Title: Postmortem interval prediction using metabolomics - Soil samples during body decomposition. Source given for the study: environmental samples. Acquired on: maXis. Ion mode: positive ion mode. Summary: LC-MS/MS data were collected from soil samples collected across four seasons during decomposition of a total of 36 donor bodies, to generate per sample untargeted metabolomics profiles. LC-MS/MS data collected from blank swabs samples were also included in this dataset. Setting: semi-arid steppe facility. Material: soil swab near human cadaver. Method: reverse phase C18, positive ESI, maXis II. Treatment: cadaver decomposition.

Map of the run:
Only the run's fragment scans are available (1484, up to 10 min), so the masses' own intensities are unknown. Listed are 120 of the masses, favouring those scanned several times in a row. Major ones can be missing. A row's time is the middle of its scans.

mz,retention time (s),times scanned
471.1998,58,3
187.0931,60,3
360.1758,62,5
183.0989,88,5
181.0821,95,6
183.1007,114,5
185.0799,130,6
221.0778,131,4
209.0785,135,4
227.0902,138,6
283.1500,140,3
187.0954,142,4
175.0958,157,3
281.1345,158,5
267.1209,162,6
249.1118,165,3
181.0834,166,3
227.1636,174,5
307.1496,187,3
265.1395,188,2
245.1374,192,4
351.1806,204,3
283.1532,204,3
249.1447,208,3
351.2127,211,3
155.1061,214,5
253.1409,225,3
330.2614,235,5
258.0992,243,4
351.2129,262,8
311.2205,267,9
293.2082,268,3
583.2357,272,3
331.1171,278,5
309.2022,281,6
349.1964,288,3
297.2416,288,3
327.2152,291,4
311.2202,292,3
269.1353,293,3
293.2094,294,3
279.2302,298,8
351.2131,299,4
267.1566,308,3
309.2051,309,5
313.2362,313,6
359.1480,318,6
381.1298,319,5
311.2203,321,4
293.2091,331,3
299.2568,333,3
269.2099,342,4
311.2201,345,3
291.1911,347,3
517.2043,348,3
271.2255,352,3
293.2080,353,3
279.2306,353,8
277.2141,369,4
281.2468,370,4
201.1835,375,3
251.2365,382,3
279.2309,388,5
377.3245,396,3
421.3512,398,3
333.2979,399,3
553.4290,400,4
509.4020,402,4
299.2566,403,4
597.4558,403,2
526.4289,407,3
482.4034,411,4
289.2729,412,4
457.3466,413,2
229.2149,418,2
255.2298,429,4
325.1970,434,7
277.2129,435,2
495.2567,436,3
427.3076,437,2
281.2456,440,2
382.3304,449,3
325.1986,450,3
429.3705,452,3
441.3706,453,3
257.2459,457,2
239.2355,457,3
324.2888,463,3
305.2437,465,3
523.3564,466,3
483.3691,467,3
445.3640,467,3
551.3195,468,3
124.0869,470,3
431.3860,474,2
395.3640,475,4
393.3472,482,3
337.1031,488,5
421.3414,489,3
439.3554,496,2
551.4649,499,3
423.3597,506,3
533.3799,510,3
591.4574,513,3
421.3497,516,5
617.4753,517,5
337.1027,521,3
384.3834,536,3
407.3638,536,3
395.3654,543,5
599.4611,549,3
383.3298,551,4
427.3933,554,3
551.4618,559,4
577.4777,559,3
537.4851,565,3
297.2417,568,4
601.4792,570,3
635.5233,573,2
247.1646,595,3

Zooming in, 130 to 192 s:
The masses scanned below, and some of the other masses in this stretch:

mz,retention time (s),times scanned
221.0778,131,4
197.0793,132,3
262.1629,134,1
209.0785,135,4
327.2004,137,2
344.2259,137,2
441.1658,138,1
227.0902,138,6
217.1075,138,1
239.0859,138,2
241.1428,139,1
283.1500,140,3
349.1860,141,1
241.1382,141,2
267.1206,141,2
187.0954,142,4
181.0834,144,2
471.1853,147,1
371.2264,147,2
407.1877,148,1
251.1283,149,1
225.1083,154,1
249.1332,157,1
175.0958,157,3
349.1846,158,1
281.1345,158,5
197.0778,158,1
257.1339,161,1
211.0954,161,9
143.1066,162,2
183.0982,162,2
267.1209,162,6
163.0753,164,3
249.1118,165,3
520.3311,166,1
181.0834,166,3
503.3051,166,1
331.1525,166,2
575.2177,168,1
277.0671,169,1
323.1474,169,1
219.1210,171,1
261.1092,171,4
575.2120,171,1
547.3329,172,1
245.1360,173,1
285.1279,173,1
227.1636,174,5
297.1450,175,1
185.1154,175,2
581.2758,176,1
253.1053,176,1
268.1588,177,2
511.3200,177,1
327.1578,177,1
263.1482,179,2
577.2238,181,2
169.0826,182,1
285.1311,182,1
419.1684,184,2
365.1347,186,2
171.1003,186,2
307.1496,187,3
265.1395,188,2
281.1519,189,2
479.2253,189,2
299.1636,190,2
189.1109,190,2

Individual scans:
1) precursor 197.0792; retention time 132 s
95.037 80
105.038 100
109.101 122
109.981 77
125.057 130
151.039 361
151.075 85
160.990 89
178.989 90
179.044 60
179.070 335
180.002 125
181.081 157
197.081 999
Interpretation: Ion formula C10H13O4+; adduct and structure open. A better scan would help confirm this.

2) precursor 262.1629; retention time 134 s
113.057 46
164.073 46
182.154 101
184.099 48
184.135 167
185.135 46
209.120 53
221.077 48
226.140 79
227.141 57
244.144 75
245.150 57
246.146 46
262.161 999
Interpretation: Losses from the precursor: 2 H2O to 226.140.

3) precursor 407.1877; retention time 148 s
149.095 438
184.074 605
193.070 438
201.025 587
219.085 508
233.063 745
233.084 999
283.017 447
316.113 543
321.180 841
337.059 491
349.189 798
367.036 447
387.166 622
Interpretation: Formula candidates: C23H27N4OS+ 0.08.

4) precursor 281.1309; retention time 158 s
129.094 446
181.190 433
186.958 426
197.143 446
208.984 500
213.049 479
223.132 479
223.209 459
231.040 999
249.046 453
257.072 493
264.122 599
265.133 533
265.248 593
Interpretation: Unknown.

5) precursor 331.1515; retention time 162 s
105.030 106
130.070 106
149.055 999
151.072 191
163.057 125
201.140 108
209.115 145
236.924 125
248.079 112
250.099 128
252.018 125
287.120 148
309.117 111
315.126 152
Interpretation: Best ion formula, uncertain: C19H23O5+. A better scan would help confirm this. Much of the strong signal is not assigned to this ion.

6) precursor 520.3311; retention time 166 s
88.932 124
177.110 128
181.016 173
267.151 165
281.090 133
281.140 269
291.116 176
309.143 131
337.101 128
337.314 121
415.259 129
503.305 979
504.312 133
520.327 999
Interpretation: Best ion formula, uncertain: C22H50NO12+. A better scan would help confirm this.

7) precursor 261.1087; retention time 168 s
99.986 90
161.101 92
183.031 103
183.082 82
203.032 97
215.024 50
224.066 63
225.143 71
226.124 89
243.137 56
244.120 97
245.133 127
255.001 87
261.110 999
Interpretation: Best ion formula, uncertain: C13H18NaO4+. Another ion of the same compound would help confirm this.

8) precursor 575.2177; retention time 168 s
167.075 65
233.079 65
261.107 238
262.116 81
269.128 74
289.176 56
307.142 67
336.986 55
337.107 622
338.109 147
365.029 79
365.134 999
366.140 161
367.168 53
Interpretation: Best ion formula, uncertain: C31H36NaO9+. A better scan would help confirm this. (p = 0.56).
Peak formulas, by exact mass: 261.107 = C13H18NaO4+; 289.176 = C16H26NaO3+; 307.142 = C13H23O8+; 365.134 = C20H22NaO5+

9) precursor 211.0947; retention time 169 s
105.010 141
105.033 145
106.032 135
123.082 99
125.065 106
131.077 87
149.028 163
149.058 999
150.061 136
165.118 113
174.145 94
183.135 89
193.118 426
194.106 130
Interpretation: Tentatively 2-(2-Hydroxyethoxy)ethyl benzoate, O=C(OCCOCCO)c1ccccc1 (C11H14O4, [M+H]+).

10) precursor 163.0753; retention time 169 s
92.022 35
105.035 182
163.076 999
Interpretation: Ion formula C10H11O2+; adduct and structure open. A better scan would help confirm this. (p = 0.97).
Peak formulas, by exact mass: 105.035 = C7H5O+ loss of C3H6O; 163.076 = C10H11O2+ (precursor)

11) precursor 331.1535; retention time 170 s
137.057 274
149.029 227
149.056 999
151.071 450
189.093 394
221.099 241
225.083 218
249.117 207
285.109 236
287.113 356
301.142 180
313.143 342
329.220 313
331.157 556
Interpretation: Best ion formula, uncertain: C19H23O5+. A better scan would help confirm this. Much of the strong signal is not assigned to this ion.

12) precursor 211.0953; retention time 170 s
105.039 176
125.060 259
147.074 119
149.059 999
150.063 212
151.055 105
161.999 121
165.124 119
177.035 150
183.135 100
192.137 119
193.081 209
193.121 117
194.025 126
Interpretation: Best ion formula, uncertain: C11H15O4+.

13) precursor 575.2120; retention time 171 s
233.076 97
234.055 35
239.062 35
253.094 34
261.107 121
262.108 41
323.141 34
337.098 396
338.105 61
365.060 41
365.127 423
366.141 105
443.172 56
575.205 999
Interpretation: Best ion formula, uncertain: C27H36NaO12+. A better scan would help confirm this. (p = 0.77).
Peak formulas, by exact mass: 233.076 = C11H14NaO4+; 253.094 = C9H17O8+; 261.107 = C13H18NaO4+; 323.141 = C24H19O+; 365.127 = C18H21O8+; 575.205 = C27H36NaO12+ (precursor)

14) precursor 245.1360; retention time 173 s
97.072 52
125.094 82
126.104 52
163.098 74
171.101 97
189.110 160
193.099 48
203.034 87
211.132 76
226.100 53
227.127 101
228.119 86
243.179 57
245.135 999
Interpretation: Formula candidates: C12H21O5+ 0.83. Top candidate: [M+H]+ of C12H20O5. Under C12H21O5+: assigned ions: 227.127 C12H19O4+, 189.110 C9H17O4+, 171.101 C9H15O3+, 163.098 C7H15O4+, 125.094 C8H13O+. Losses from the precursor: H2O to 227.127.

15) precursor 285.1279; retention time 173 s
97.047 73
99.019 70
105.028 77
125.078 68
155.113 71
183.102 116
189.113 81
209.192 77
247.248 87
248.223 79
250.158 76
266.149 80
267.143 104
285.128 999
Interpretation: Best ion formula, uncertain: C12H22NaO6+. Another ion of the same compound would help confirm this.

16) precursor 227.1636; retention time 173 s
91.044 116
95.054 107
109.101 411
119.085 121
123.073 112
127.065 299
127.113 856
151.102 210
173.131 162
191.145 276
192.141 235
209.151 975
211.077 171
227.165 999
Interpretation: Best ion formula, uncertain: C13H23O3+.

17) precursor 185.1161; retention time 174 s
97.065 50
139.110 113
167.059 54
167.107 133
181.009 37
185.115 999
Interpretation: C10H17O3+; most likely C10H16O3 as [M+H]+. No structure assigned.

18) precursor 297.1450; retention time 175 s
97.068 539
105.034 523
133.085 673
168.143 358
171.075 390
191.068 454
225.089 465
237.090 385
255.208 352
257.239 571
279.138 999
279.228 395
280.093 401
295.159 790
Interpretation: Best ion formula, uncertain: C19H21O3+. A better scan would help confirm this. Much of the strong signal is not assigned to this ion.

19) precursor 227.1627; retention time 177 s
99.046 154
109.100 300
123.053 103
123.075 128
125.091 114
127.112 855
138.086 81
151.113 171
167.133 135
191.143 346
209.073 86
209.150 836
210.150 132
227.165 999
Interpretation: Best ion formula, uncertain: C13H23O3+.

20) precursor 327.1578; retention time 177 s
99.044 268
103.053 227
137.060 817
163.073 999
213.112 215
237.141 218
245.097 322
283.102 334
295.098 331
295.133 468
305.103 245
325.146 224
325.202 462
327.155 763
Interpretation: Best ion formula, uncertain: C20H23O4+. Much of the strong signal is not assigned to this ion.

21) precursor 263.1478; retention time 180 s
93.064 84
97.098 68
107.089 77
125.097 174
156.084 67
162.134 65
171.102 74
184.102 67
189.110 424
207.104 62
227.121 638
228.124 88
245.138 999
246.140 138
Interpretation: Best ion formula, uncertain: C12H23O6+. A better scan would help confirm this.

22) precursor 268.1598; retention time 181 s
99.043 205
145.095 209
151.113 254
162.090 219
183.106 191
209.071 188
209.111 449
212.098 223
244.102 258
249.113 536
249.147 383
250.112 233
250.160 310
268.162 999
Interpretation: Losses from the precursor: C4H8 to 212.098. Small ions: 145.095 C6H13N2O2+.

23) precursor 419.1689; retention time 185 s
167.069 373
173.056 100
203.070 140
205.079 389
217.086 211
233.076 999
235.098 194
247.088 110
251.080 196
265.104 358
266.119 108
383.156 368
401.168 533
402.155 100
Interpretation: Best ion formula, uncertain: C22H27O8+. Much of the strong signal is not assigned to this ion.

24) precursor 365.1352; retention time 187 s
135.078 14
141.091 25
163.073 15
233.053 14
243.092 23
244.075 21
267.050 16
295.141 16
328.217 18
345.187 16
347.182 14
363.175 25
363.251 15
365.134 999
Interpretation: Ion formula C20H22NaO5+; adduct and structure open. Another ion of the same compound would help confirm this.

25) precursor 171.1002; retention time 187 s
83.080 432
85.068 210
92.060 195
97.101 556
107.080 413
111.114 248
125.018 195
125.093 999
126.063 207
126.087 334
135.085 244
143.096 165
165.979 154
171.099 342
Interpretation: C9H15O3+; most likely C9H14O3 as [M+H]+. No structure assigned.

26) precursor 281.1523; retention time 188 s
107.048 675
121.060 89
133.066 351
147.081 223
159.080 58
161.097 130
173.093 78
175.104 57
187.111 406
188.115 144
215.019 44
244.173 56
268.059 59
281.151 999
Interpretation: Best ion formula, uncertain: C19H21O2+. (p = 0.84).
Peak formulas, by exact mass: 107.048 = C7H7O+ loss of C12H14O; 133.066 = C9H9O+ loss of C10H12O; 147.081 = C10H11O+ loss of C9H10O; 159.080 = C11H11O+ loss of C8H10O; 161.097 = C11H13O+ loss of C8H8O; 187.111 = C13H15O+ loss of C6H6O; 281.151 = C19H21O2+ (precursor)

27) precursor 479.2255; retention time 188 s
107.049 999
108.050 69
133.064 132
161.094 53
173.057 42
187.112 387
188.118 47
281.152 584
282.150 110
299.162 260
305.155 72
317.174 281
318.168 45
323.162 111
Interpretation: Tentatively OCC1OC(OC(CCc2ccc(O)cc2)CC(O)CCc2ccc(O)cc2)C(O)C(O)C1O or a related isomer (C25H34O9, [M+H]+). (p = 0.51). Class: Diarylheptanoids.
Candidates for C25H34O9 [M+H]+, with the chance of each: 0.32 OCC1OC(OC(CCc2ccc(O)cc2)CC(O)CCc2ccc(O)cc2)C(O)C(O)C1O; 0.04 OCC1OC(OC(CCc2ccc(O)cc2)C(O)CCCc2ccc(O)cc2)C(O)C(O)C1O; 0.64 other
Peak formulas, by exact mass: 107.049 = C7H7O+; 133.064 = C9H9O+; 161.094 = C11H13O+; 187.112 = C13H15O+; 281.152 = C19H21O2+ loss of C6H14O7; 299.162 = C19H23O3+ loss of C6H12O6; 317.174 = C19H25O4+ loss of C6H10O5

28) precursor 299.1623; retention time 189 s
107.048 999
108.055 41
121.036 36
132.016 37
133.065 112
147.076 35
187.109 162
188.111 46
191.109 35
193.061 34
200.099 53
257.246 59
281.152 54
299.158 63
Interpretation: C19H23O3+; most likely C19H22O3 as [M+H]+. No structure assigned. A better scan would help confirm this. (p = 0.74).
Peak formulas, by exact mass: 107.048 = C7H7O+ loss of C12H16O2; 133.065 = C9H9O+ loss of C10H14O2; 281.152 = C19H21O2+ loss of H2O

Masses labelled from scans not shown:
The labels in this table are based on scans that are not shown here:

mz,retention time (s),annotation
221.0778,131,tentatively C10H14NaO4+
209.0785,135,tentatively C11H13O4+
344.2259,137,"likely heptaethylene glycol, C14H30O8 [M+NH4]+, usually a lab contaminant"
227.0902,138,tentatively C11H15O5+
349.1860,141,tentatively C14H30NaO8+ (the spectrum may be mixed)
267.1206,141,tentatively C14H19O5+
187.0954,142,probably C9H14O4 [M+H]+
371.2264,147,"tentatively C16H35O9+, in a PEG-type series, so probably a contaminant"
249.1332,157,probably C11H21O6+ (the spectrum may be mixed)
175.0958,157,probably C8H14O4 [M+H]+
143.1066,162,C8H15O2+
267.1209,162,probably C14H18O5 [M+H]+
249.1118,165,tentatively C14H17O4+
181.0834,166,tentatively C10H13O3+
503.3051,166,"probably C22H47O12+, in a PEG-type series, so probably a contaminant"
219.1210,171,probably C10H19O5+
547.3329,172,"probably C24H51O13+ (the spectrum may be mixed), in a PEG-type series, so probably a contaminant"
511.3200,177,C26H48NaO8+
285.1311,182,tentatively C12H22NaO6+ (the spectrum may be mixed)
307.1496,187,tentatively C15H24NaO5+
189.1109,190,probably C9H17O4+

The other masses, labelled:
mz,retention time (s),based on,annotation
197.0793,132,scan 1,probably C10H13O4+
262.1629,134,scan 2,no label
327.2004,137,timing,"probably [M+H]+ of the molecule that gives 344.2259 (likely heptaethylene glycol), usually a lab contaminant"
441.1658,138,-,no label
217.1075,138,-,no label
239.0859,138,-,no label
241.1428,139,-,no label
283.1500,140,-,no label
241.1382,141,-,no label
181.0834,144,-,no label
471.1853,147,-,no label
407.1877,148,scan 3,no label
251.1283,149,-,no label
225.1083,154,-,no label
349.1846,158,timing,probably [2M+H]+ of the molecule that gives 175.0958 (C8H14O4)
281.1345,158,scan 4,no label
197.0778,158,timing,probably [M+Na]+ of the molecule that gives 175.0958 (C8H14O4)
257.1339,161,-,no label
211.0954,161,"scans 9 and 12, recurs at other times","tentatively 2-(2-Hydroxyethoxy)ethyl benzoate, C11H14O4 [M+H]+, usually a lab contaminant (perhaps background, or a peak's tail)"
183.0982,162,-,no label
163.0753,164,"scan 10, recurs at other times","probably C10H11O2+ (perhaps background, or a peak's tail)"
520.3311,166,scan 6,tentatively C22H50NO12+
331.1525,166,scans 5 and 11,tentatively C19H23O5+ (the spectrum may be mixed)
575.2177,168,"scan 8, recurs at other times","tentatively C31H36NaO9+ (perhaps background, or a peak's tail)"
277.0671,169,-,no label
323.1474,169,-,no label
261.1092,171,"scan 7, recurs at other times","tentatively C13H18NaO4+ (perhaps background, or a peak's tail)"
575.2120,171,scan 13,tentatively C27H36NaO12+
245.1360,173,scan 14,no label
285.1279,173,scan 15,tentatively C12H22NaO6+
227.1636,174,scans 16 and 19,tentatively C13H23O3+
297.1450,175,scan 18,tentatively C19H21O3+ (the spectrum may be mixed)
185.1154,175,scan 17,probably C10H16O3 [M+H]+
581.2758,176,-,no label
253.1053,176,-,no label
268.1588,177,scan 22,no label
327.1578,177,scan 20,tentatively C20H23O4+ (the spectrum may be mixed)
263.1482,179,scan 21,tentatively C12H23O6+
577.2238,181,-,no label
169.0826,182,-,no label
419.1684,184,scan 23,tentatively C22H27O8+ (the spectrum may be mixed)
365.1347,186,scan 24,probably C20H22NaO5+
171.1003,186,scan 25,probably C9H14O3 [M+H]+
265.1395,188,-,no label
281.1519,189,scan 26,tentatively C19H21O2+
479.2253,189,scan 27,"tentatively OCC1OC(OC(CCc2ccc(O)cc2)CC(O)CCc2ccc(O)cc2)C(O)C(O)C1O or an isomer, C25H34O9 [M+H]+"
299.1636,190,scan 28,probably C19H22O3 [M+H]+

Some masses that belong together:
- At 137 s, 2 masses probably come from one molecule, likely heptaethylene glycol (C14H30O8), usually a lab contaminant: 344.2259 [M+NH4]+ and 327.2004 [M+H]+.
- At 157 s, 3 masses probably come from one molecule, C8H14O4: 175.0958 [M+H]+, 197.0778 [M+Na]+ and 349.1846 [2M+H]+.